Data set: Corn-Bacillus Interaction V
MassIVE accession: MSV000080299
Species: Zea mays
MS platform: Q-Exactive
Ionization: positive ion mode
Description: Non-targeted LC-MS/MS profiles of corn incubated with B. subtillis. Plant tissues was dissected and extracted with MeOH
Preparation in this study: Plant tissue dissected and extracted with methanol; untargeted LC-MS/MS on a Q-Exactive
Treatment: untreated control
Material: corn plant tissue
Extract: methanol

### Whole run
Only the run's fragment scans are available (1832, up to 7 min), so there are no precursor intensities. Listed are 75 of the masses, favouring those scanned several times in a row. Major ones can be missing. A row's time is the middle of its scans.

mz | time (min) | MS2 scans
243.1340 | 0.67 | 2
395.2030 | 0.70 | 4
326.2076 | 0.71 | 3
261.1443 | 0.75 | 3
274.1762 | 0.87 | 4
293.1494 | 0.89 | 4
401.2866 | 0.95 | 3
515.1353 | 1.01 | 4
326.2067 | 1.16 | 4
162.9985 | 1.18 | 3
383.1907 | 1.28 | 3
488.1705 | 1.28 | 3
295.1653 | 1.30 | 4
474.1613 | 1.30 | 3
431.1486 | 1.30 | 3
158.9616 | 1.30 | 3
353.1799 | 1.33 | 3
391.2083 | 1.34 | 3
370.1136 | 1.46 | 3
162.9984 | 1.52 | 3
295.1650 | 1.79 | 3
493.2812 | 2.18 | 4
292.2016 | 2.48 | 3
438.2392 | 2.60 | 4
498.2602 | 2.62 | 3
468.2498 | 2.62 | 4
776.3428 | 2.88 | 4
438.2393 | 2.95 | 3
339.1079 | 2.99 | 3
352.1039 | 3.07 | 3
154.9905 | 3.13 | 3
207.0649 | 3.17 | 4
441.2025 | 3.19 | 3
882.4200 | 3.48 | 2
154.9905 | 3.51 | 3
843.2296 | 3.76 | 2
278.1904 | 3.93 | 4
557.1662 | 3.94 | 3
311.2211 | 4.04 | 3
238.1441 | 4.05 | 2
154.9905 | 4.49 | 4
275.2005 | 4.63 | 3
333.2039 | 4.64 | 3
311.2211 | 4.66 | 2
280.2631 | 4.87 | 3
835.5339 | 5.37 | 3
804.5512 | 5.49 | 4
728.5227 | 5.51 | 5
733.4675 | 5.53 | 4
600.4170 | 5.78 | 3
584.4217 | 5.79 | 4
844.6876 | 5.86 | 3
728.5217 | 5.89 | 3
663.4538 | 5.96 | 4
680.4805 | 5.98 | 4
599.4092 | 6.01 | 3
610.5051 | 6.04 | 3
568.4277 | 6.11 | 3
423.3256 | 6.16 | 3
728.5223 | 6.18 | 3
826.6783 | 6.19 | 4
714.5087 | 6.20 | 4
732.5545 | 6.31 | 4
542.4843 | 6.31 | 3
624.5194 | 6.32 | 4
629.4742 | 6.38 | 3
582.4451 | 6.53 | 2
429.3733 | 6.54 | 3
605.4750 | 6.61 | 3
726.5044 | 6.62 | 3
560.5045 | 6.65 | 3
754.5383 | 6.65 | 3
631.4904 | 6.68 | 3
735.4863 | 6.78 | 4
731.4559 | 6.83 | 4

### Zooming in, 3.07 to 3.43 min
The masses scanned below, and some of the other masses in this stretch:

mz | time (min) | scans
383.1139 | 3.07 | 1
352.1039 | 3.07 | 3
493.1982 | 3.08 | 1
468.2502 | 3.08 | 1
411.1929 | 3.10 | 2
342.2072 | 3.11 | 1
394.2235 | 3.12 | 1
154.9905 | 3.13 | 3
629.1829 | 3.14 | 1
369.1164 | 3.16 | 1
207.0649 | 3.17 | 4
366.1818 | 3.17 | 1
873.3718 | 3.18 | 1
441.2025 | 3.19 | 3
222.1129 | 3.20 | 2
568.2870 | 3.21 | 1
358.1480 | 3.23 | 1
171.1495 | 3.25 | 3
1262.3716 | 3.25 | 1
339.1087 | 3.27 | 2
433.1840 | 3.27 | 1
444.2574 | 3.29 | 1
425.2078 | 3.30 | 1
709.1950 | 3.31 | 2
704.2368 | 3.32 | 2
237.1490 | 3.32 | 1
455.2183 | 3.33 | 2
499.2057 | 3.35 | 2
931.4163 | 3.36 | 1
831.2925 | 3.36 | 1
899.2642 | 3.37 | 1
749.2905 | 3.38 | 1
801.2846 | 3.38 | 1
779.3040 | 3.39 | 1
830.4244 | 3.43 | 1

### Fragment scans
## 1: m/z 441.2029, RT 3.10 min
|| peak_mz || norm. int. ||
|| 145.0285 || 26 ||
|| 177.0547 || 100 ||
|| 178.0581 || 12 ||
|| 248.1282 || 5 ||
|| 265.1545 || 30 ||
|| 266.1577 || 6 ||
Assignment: C24H28N2O6, seen as [M+H]+. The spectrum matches Diferuloyl putrescine, COc1cc(C=CC(=O)NCCCCNC(=O)C=Cc2ccc(O)c(OC)c2)ccc1O (MSI level 2). (Phenols).
Assigned peaks: 265.1545: C14H21N2O3+ (*NCCCCNC(=O)C=Cc1ccc(O)c(OC)c1) | 248.1282: C14H18NO3+ (*CCCCNC(=O)C=Cc1ccc(O)c(OC)c1) | 177.0547: C10H9O3+ feruloyl acylium | 145.0285: C9H5O2+

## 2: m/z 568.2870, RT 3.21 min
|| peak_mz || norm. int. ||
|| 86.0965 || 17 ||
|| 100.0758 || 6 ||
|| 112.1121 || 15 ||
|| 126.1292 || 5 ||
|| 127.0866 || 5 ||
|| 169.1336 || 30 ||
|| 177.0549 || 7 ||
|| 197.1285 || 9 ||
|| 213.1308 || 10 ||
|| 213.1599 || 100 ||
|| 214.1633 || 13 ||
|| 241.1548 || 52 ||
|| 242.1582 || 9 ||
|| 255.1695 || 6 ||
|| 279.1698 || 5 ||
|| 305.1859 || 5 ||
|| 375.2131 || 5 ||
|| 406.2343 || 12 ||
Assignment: Best ion formula, uncertain: C27H42N3O10+.
Assigned peaks: 406.2343: C21H32N3O5+ | 375.2131: C17H31N2O7+ | 305.1859: C17H25N2O3+ | 279.1698: C15H23N2O3+ | 255.1695: C13H23N2O3+ | 241.1548: C12H21N2O3+ | 213.1599: C11H21N2O2+ | 197.1285: C10H17N2O2+ | 177.0549: C10H9O3+ | 169.1336: C9H17N2O+ | 127.0866: C6H11N2O+ | 112.1121: C7H14N+ | 100.0758: C5H10NO+ | 86.0965: C5H12N+

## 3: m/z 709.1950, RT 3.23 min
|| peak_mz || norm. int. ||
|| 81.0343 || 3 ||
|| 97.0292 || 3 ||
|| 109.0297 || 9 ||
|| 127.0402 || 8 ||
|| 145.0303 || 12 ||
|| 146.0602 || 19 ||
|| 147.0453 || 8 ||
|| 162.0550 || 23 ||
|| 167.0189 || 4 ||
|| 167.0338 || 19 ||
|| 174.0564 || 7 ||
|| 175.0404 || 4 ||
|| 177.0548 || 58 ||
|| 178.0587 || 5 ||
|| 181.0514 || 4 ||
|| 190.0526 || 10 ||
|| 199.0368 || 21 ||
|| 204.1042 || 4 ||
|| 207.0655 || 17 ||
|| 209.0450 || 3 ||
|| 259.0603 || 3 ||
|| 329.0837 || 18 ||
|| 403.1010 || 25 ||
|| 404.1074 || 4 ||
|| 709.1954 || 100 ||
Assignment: C30H38NaO18+; most likely C30H38O18 as [M+Na]+. No structure assigned. Likely class: Carboxylic acids and derivatives. A better scan would help confirm this.
Assigned peaks: 709.1954: precursor | 329.0837: C12H18NaO9+ | 259.0603: C14H11O5+ | 209.0450: C10H9O5+ | 207.0655: C11H11O4+ | 199.0368: C10H8NaO3+ | 177.0548: C10H9O3+ | 167.0338: C8H7O4+ | 167.0189: C4H7O7+ | 97.0292: C5H5O2+ | 81.0343: C5H5O+
Candidates for C30H38O18 [M+Na]+, with the chance of each: 15% COc1cc(C=CC(=O)OC2C(O)C(CO)OC2(COC(C)=O)OC2OC(COC(C)=O)C(O)C(OC(C)=O)C2OC(C)=O)ccc1O | 14% COc1cc(C=CC(=O)OCC2OC(COC(C)=O)(OC3OC(COC(C)=O)C(OC(C)=O)C(O)C3OC(C)=O)C(O)C2O)ccc1O | 71% other

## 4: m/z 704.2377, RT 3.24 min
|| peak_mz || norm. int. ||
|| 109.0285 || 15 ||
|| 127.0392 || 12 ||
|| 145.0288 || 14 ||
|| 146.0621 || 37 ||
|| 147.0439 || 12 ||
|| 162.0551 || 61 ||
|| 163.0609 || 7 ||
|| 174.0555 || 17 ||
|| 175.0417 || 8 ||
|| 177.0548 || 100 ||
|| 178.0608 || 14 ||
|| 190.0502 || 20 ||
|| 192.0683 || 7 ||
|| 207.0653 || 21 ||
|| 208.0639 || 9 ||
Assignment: Appears at about the same time as scan 3, and the two masses fit one molecule, C30H38O18, as [M+Na]+ there and [M+NH4]+ here. That would make the ion C30H42NO18+.
Assigned peaks: 207.0653: C11H11O4+ | 190.0502: C10H8NO3+ | 177.0548: C10H9O3+ | 174.0555: C10H8NO2+ | 162.0551: C9H8NO2+ | 147.0439: C9H7O2+ | 145.0288: C9H5O2+ | 127.0392: C6H7O3+ | 109.0285: C6H5O2+

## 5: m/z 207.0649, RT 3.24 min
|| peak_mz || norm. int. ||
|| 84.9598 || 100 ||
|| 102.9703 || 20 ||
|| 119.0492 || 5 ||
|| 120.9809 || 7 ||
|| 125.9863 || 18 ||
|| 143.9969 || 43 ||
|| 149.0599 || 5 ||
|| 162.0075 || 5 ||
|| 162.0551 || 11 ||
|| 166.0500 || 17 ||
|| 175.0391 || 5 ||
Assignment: Likely calcium adduct ion: CaC5H15N2O4+.

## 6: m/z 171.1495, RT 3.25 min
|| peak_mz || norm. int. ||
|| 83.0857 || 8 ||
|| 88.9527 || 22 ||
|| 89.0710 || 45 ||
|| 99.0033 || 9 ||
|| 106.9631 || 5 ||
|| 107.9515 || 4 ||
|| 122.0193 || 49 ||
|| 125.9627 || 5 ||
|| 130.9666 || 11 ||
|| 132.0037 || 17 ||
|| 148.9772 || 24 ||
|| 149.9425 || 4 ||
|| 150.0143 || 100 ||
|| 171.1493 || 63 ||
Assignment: Best ion formula, uncertain: C9H19N2O+. The call may need more than this one scan. Much of the strong signal is not assigned to this ion.

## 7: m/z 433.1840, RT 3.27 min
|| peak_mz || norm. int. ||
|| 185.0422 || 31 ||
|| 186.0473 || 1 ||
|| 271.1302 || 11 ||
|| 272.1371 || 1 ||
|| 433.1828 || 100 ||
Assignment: Best ion formula, uncertain: C21H30NaO8+.
Assigned peaks: 433.1828: precursor | 271.1302: C15H20NaO3+ | 185.0422: C6H10NaO5+

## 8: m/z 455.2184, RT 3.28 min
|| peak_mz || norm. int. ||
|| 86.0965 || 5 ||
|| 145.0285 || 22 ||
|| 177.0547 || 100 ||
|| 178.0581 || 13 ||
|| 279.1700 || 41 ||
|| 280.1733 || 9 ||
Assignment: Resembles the [M+H]+ spectrum of Diferuloyl putrescine (COc1cc(C=CC(=O)NCCCCNC(=O)C=Cc2ccc(O)c(OC)c2)ccc1O, m/z 441.2020); the precursor differs by +CH2. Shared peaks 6, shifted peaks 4. Ion C25H31N2O6+, neutral C25H30N2O6. Most simply one more CH2 (methylated form or homolog), position undetermined. Treat the relationship as a lead only.
Assigned peaks: 279.1700: C15H23N2O3+ | 177.0547: C10H9O3+ | 145.0285: C9H5O2+

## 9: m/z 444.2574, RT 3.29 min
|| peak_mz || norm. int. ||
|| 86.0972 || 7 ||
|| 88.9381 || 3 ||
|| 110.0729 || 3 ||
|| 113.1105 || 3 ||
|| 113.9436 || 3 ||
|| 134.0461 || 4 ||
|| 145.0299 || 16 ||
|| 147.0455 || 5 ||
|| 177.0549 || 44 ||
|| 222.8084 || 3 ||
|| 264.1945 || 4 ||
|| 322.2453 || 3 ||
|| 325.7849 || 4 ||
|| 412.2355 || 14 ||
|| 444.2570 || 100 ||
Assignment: Best ion formula, uncertain: C20H39NNaO8+. This ion alone may not settle the call.
Assigned peaks: 444.2570: precursor | 264.1945: C14H27NNaO2+ | 177.0549: C10H9O3+ | 86.0972: C5H12N+

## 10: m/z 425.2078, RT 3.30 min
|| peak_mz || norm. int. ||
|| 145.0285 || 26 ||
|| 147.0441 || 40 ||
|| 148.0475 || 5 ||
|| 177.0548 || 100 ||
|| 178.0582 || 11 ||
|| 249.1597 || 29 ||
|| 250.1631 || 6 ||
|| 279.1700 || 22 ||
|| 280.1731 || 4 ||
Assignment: C24H29N2O5+; most likely C24H28N2O5 as [M+H]+. No structure assigned. Likely class: Cinnamic acids and derivatives.
Assigned peaks: 279.1700: C15H23N2O3+ | 249.1597: C14H21N2O2+ | 177.0548: C10H9O3+ | 147.0441: C9H7O2+ | 145.0285: C9H5O2+
Candidates for C24H28N2O5 [M+H]+, with the chance of each: 22% COc1cc(C=CC(=O)NCCCCCNC(=O)C=Cc2ccc(O)cc2)ccc1O (in silico) | 78% other

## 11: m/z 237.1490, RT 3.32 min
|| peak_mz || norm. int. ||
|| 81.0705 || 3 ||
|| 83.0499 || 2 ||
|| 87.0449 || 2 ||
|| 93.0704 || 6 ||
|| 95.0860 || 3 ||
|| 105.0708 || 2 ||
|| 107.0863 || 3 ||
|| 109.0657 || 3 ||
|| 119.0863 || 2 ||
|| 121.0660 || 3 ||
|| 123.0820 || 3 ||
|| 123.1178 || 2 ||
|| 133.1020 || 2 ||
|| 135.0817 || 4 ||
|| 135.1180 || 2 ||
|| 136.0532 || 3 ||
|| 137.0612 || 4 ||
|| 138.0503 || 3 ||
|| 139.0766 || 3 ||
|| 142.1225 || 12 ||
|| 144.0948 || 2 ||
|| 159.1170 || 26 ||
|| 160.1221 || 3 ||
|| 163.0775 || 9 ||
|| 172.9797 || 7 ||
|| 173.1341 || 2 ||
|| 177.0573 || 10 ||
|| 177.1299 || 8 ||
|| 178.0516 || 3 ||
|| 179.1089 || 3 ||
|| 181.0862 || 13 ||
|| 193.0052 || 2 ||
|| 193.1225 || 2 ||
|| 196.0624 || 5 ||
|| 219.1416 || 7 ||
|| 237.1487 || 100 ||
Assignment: C14H21O3+; most likely C14H20O3 as [M+H]+. No structure assigned.

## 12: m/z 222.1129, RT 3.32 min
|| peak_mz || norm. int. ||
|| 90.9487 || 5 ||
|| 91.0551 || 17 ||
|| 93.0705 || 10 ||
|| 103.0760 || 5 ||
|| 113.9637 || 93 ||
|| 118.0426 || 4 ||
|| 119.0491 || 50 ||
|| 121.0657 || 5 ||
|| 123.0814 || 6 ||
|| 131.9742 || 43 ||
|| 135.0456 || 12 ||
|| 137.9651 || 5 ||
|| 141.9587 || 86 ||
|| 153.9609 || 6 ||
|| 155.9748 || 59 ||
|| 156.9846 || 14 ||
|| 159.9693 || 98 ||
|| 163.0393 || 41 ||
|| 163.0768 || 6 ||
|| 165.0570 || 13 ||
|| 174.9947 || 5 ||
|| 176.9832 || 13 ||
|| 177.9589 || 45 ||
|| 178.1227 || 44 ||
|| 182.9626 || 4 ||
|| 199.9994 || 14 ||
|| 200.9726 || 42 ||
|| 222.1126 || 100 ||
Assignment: Composition C12H16NO3+; not identified further. A better scan would help confirm this. Much of the strong signal is not assigned to this ion.

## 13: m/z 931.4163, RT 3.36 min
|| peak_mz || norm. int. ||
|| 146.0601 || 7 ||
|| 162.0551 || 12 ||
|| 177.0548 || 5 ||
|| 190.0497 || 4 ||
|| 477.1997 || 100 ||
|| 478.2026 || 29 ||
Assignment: Appears at about the same time as scan 8, and together they fit one molecule, C25H30N2O6, as [M+H]+ there and [2M+Na]+ here. The ion is then C50H60N4NaO12+.
Assigned peaks: 190.0497: C10H8NO3+ | 177.0548: C10H9O3+ | 162.0551: C9H8NO2+ | 146.0601: C9H8NO+

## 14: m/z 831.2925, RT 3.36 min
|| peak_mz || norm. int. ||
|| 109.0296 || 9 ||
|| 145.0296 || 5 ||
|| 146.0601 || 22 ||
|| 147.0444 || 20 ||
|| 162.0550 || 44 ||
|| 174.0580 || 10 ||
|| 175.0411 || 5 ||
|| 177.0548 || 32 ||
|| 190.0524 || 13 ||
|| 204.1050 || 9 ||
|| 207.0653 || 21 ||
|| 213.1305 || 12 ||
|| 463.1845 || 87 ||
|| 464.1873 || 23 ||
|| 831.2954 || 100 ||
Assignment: Best ion formula, uncertain: C41H48N2NaO15+. This ion alone may not settle the call.
Assigned peaks: 831.2954: precursor | 207.0653: C11H11O4+ | 177.0548: C10H9O3+ | 162.0550: C9H8NO2+ | 147.0444: C9H7O2+ | 146.0601: C9H8NO+

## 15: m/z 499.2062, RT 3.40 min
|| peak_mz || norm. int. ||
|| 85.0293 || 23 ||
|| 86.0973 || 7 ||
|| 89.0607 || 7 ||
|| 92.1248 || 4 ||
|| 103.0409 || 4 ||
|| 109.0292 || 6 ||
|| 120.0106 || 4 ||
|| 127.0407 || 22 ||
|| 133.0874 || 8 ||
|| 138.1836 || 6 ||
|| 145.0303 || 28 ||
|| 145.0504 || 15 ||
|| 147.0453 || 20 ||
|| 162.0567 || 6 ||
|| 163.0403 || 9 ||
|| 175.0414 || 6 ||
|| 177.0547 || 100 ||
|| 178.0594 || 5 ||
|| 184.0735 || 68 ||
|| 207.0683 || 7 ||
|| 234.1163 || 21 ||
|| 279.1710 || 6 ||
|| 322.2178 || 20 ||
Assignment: Fragments with one fitting formula: 109.0292 C6H5O2+, 89.0607 C4H9O2+, 86.0973 C5H12N+, 85.0293 C4H5O2+. Formula: undetermined. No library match.

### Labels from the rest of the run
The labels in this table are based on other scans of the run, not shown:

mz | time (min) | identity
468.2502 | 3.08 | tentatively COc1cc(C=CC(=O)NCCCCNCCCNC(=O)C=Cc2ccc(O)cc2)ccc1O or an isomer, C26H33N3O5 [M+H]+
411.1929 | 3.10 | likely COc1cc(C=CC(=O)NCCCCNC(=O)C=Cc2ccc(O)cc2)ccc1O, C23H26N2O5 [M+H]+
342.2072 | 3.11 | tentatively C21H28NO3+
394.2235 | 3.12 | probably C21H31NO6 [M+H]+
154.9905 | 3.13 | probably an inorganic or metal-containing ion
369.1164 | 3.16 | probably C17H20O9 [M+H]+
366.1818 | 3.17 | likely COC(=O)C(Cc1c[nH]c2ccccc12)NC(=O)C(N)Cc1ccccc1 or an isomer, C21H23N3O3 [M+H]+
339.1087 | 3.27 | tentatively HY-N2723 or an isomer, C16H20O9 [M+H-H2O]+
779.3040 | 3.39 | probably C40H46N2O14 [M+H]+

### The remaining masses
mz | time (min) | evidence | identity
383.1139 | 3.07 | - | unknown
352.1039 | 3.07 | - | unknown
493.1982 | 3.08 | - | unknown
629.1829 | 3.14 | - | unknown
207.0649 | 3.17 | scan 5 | probably a calcium adduct ion
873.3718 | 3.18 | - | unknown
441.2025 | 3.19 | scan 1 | putatively Diferuloyl putrescine, C24H28N2O6 [M+H]+
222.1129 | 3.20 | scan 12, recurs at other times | probably C12H16NO3+ (the spectrum may be mixed) (perhaps background, or a peak's tail)
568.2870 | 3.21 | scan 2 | tentatively C27H42N3O10+
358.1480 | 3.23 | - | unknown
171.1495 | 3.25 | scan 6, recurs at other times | tentatively C9H19N2O+ (the spectrum may be mixed) (perhaps background, or a peak's tail)
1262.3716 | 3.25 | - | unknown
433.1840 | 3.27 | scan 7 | tentatively C21H30NaO8+
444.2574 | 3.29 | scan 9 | tentatively C20H39NNaO8+
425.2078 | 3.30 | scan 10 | probably C24H28N2O5 [M+H]+
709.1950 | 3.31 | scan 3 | probably C30H38O18 [M+Na]+
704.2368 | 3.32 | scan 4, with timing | probably [M+NH4]+ of the molecule that gives 709.1950 (C30H38O18)
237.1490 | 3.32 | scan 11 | probably C14H20O3 [M+H]+
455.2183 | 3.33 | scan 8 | probably C25H30N2O6 [M+H]+
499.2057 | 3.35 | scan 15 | unknown
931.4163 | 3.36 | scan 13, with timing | probably [2M+Na]+ of the molecule that gives 455.2183 (C25H30N2O6)
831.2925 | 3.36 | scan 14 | tentatively C41H48N2NaO15+
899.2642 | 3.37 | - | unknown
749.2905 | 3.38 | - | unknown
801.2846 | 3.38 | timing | probably [M+Na]+ of the molecule that gives 779.3040 (C40H46N2O14)
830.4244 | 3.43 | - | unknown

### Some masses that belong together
- At 3.31 min, 2 masses probably come from one molecule, C30H38O18: 709.1950 [M+Na]+ and 704.2368 [M+NH4]+.
- At 3.33 min, 2 masses probably come from one molecule, C25H30N2O6: 455.2183 [M+H]+ and 931.4163 [2M+Na]+.
- At 3.39 min, 2 masses probably come from one molecule, C40H46N2O14: 779.3040 [M+H]+ and 801.2846 [M+Na]+.